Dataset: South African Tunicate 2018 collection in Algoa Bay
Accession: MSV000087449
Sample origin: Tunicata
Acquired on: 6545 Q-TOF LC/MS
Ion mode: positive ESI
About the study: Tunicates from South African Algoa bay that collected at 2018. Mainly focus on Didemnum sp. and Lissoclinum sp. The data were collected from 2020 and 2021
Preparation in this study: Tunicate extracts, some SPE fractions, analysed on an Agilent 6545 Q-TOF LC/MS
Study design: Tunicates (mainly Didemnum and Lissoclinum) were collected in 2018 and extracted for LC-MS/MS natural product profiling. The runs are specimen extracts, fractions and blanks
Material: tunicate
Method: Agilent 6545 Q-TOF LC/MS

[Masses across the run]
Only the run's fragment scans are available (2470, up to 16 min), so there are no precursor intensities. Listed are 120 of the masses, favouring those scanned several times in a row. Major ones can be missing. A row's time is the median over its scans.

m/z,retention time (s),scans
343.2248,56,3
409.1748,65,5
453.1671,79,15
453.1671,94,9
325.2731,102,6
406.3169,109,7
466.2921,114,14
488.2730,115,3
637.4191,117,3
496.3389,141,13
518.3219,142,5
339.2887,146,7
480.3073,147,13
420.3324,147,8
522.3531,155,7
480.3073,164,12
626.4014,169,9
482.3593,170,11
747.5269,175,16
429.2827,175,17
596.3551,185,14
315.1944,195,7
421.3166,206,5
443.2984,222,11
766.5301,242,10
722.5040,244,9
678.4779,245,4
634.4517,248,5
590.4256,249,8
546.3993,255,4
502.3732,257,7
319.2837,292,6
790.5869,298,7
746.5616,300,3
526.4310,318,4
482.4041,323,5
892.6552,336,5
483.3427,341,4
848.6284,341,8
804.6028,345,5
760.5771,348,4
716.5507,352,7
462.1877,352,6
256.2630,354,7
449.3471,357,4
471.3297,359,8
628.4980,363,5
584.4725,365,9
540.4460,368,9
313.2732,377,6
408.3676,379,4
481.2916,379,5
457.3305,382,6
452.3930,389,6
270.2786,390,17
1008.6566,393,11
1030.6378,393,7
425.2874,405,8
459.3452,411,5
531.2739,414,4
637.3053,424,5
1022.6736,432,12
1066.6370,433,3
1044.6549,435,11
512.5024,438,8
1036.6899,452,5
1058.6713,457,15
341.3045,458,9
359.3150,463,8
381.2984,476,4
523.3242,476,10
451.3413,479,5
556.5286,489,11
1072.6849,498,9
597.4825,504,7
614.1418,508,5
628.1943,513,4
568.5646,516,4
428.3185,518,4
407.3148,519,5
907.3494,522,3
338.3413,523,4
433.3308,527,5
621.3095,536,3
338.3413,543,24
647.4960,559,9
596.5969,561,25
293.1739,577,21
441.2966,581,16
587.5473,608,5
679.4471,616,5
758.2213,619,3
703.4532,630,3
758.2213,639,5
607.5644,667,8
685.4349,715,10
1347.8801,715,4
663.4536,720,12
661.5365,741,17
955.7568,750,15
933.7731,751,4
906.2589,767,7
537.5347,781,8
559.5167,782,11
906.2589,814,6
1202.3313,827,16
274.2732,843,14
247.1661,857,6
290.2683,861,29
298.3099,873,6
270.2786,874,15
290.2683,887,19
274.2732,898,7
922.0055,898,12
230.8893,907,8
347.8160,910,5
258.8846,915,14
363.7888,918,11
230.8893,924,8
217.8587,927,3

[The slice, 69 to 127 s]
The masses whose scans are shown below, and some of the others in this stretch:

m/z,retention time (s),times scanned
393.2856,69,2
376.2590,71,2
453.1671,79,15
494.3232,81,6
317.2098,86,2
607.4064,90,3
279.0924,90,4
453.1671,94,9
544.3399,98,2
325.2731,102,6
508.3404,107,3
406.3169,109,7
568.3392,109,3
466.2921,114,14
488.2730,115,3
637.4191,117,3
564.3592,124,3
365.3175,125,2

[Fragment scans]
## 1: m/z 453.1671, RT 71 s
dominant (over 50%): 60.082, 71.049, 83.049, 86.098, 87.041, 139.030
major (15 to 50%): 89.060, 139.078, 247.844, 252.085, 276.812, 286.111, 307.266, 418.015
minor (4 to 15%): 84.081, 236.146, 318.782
Low-mass fragments fit 89.060 C4H9O2+, 84.081 C5H10N+, 71.049 C4H7O+. Commonly read as 89.060 (polyethylene glycol unit), though other structures fit.

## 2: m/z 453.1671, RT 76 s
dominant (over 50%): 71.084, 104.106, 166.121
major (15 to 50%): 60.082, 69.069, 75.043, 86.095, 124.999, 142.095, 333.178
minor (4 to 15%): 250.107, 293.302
Low-mass fragments fit 104.106 C5H14NO+, 69.069 C5H9+. Commonly read as 104.106 (choline), though other structures fit.

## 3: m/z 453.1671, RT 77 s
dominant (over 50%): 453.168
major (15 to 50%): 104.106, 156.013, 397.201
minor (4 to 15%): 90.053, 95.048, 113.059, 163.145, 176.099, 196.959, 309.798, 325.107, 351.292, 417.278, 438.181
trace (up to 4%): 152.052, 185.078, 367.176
Tentative composition C24H30KO6+. This scan alone may not settle the call.

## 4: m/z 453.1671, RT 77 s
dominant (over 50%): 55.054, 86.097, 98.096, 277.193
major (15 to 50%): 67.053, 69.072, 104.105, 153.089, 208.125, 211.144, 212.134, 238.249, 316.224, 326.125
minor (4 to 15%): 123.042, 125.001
Low-mass fragments fit 98.096 C6H12N+, 86.097 C5H12N+, 67.053 C5H7+, 55.054 C4H7+. Commonly read as 86.097 (leucine or isoleucine immonium), though other structures fit.

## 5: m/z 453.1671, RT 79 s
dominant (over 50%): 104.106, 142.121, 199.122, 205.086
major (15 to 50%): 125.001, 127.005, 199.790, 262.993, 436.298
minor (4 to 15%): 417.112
Tentative composition C24H30KO6+. This scan alone may not settle the call. Some main peaks are unassigned, so the spectrum may be mixed.

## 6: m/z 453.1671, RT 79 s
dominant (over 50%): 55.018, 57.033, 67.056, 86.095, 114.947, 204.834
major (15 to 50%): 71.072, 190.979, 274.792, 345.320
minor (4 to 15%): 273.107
Low-mass fragments fit 57.033 C3H5O+, 55.018 C3H3O+.

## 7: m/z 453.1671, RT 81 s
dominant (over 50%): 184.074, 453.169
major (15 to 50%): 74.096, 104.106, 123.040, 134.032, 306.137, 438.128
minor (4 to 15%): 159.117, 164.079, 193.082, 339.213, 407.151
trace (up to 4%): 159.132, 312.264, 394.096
Low-mass fragments fit 159.117 C12H15+, 74.096 C4H12N+.

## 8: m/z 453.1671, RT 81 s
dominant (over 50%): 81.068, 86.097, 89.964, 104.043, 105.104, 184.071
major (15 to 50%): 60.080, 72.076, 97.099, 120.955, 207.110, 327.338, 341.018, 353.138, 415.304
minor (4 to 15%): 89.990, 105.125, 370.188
Low-mass fragments fit 86.097 C5H12N+, 60.080 C3H10N+.

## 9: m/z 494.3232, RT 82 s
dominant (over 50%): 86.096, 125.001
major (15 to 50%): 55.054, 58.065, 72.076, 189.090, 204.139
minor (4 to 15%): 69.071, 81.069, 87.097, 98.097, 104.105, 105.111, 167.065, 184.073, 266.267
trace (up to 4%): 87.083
Tentatively the lipid LPC 16:1 (C24H48NO7P, [M+H]+).
Peaks: 189.090 C12H13O2+ | 184.073 C5H15NO4P+ | 98.097 C6H12N+ | 86.096 C5H12N+ | 81.069 C6H9+ | 58.065 C3H8N+ | 55.054 C4H7+

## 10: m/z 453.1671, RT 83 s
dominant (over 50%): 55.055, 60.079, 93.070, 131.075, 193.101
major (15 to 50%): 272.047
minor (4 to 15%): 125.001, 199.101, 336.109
Tentative composition C24H30KO6+. This scan alone may not settle the call.
Chance of each structure for C24H30O6 [M+K]+: 0.10 Eplerenone, COC(=O)C1CC2=CC(=O)CCC2(C)C23OC2CC2(C)C(CCC24CCC(=O)O4)C13 | 0.90 none of these
Peaks: 193.101 C15H13+ | 125.001 C4H6KO2+ | 93.070 C7H9+ | 55.055 C4H7+

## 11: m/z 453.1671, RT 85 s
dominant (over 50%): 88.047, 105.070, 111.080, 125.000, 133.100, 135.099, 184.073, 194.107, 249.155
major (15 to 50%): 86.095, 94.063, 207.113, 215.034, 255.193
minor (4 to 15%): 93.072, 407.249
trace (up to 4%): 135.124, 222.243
Low-mass fragments fit 133.100 C10H13+, 105.070 C8H9+.

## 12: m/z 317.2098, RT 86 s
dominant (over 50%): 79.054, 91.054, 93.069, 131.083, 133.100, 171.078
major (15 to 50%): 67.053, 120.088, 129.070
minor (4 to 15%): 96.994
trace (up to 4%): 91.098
Composition C20H29O3+; not identified further.
Peaks: 129.070 C10H9+ | 93.069 C7H9+ | 91.054 C7H7+ | 79.054 C6H7+

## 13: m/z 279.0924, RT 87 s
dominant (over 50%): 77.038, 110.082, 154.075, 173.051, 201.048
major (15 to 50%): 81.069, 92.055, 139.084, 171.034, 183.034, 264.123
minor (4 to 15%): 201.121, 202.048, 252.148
Composition C18H16OP+; not identified further.

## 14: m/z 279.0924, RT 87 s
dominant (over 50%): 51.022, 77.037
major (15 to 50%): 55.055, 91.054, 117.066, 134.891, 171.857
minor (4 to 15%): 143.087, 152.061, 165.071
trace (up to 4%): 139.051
Composition C18H16OP+; not identified further. This scan alone may not settle the call.

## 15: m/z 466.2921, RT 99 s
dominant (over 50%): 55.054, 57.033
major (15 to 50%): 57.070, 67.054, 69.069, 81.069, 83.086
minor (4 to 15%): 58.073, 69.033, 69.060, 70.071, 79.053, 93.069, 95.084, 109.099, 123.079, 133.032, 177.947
Composition C22H45NO7P+; not identified further. Class: Glycerophospholipids.
Peaks: 123.079 C8H11O+ | 93.069 C7H9+ | 83.086 C6H11+ | 81.069 C6H9+ | 69.069 C5H9+ | 69.033 C4H5O+ | 67.054 C5H7+ | 57.070 C4H9+ | 57.033 C3H5O+ | 55.054 C4H7+

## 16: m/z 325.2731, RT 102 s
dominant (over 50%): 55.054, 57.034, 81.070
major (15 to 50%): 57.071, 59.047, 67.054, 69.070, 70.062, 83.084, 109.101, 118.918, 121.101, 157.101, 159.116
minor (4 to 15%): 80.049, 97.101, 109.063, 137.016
Composition C20H37O3+; not identified further. May be an in-source fragment.
Peaks: 157.101 C12H13+ | 121.101 C9H13+ | 109.101 C8H13+ | 97.101 C7H13+ | 81.070 C6H9+ | 69.070 C5H9+ | 67.054 C5H7+ | 57.034 C3H5O+ | 55.054 C4H7+

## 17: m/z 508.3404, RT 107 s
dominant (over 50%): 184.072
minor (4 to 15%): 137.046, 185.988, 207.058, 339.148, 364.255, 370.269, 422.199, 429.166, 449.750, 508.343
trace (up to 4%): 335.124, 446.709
Tentatively the lipid LPC 17:1 (C25H50NO7P, [M+H]+).
Peaks: 508.343 C25H51NO7P+ (precursor) | 184.072 C5H15NO4P+

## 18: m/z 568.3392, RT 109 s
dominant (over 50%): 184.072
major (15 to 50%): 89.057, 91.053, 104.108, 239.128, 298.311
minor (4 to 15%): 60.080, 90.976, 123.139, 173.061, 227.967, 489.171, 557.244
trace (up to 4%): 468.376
[M+H]+ of LPC 22:6, C30H50NO7P (rule-based lipid annotation).
Peaks: 298.311 C19H40NO+ | 239.128 C13H19O4+ | 184.072 C5H15NO4P+ | 104.108 C5H14NO+ | 60.080 C3H10N+

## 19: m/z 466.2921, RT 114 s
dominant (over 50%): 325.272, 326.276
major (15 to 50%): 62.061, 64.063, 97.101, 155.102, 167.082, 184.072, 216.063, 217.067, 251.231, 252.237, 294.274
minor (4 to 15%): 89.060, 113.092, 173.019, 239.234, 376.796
Composition C22H45NO7P+; not identified further.
Peaks: 325.272 C20H37O3+ | 216.063 C5H15NO6P+ | 167.082 C6H16O3P+ | 97.101 C7H13+ | 89.060 C4H9O2+ | 62.061 C2H8NO+

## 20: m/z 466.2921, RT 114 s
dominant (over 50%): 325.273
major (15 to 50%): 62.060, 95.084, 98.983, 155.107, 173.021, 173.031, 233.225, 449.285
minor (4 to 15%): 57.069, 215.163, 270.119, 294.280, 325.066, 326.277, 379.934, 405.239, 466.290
Lipid: LPE 17:1 (C22H44NO7P, [M+H]+). Double-bond position and branching are not determined.
Peaks: 466.290 C22H45NO7P+ (precursor) | 405.239 C20H38O6P+ | 325.273 C20H37O3+ | 294.280 C19H36NO+ | 233.225 C17H29+ | 173.021 C3H10O6P+ | 155.107 C9H15O2+ | 98.983 H4O4P+ | 95.084 C7H11+ | 62.060 C2H8NO+ | 57.069 C4H9+

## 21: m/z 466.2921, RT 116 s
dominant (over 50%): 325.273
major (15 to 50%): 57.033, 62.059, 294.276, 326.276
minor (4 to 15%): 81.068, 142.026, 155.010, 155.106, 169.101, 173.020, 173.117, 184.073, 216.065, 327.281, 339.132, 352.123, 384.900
Composition C22H45NO7P+; not identified further.
Peaks: 325.273 C20H37O3+ | 184.073 C5H15NO4P+ | 173.117 C9H17O3+ | 173.020 C3H10O6P+ | 169.101 C13H13+ | 155.106 C9H15O2+ | 155.010 C3H8O5P+ | 142.026 C2H9NO4P+ | 62.059 C2H8NO+ | 57.033 C3H5O+

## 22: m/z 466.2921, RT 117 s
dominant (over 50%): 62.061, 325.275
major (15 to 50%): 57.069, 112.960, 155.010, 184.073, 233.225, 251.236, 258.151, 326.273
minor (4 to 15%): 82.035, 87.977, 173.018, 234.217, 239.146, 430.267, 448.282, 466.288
Composition C22H45NO7P+; not identified further. Class: Glycerophospholipids.
Peaks: 466.288 C22H45NO7P+ (precursor) | 448.282 C22H43NO6P+ | 325.275 C20H37O3+ | 251.236 C17H31O+ | 184.073 C5H15NO4P+ | 155.010 C3H8O5P+ | 62.061 C2H8NO+ | 57.069 C4H9+

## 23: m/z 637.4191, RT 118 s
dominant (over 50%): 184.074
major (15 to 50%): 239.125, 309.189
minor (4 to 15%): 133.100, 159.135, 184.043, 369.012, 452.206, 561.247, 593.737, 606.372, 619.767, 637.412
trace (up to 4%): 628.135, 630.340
Composition C31H62N2O9P+; not identified further. This scan alone may not settle the call.

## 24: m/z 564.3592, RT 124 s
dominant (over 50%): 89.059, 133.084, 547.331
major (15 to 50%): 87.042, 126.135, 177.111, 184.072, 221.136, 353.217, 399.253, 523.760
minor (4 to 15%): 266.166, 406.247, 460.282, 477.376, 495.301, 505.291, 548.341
Losses from the precursor: NH3 to 547.331. Low-mass fragments fit 89.059 C4H9O2+. Commonly read as 89.059 (polyethylene glycol unit), though other structures fit.

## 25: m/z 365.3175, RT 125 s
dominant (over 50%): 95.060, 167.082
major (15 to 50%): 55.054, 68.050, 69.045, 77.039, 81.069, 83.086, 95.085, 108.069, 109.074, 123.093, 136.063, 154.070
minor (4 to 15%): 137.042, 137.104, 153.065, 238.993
Tentative composition C22H41N2O2+. This scan alone may not settle the call.
Peaks: 167.082 C8H11N2O2+ | 153.065 C7H9N2O2+ | 136.063 C7H8N2O+• | 95.085 C7H11+ | 95.060 C5H7N2+ | 83.086 C6H11+ | 77.039 C6H5+ | 69.045 C3H5N2+ | 68.050 C4H6N+ | 55.054 C4H7+

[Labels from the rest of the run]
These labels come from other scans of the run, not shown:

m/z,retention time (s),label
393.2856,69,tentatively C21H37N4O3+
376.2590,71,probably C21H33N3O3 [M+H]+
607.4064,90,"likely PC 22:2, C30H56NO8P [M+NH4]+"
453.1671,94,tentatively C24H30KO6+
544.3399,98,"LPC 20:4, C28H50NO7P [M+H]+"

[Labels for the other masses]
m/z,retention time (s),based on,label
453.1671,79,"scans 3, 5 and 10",tentatively C24H30KO6+
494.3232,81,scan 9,"tentatively LPC 16:1, C24H48NO7P [M+H]+"
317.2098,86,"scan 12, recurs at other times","C20H29O3+ (perhaps background, or a peak's tail)"
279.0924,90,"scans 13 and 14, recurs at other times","probably C18H16OP+ (perhaps background, or a peak's tail)"
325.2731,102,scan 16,C20H37O3+
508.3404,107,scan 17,"tentatively LPC 17:1, C25H50NO7P [M+H]+"
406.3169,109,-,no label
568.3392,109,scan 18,"LPC 22:6, C30H50NO7P [M+H]+"
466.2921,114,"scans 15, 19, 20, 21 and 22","LPE 17:1, C22H44NO7P [M+H]+"
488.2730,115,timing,probably [M+Na]+ of the molecule that gives 466.2921 (LPE 17:1)
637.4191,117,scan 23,probably C31H62N2O9P+
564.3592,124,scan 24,no label
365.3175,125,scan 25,tentatively C22H41N2O2+

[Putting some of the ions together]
- At 114 s, 2 masses probably come from one molecule, LPE 17:1 (C22H44NO7P): 466.2921 [M+H]+ and 488.2730 [M+Na]+.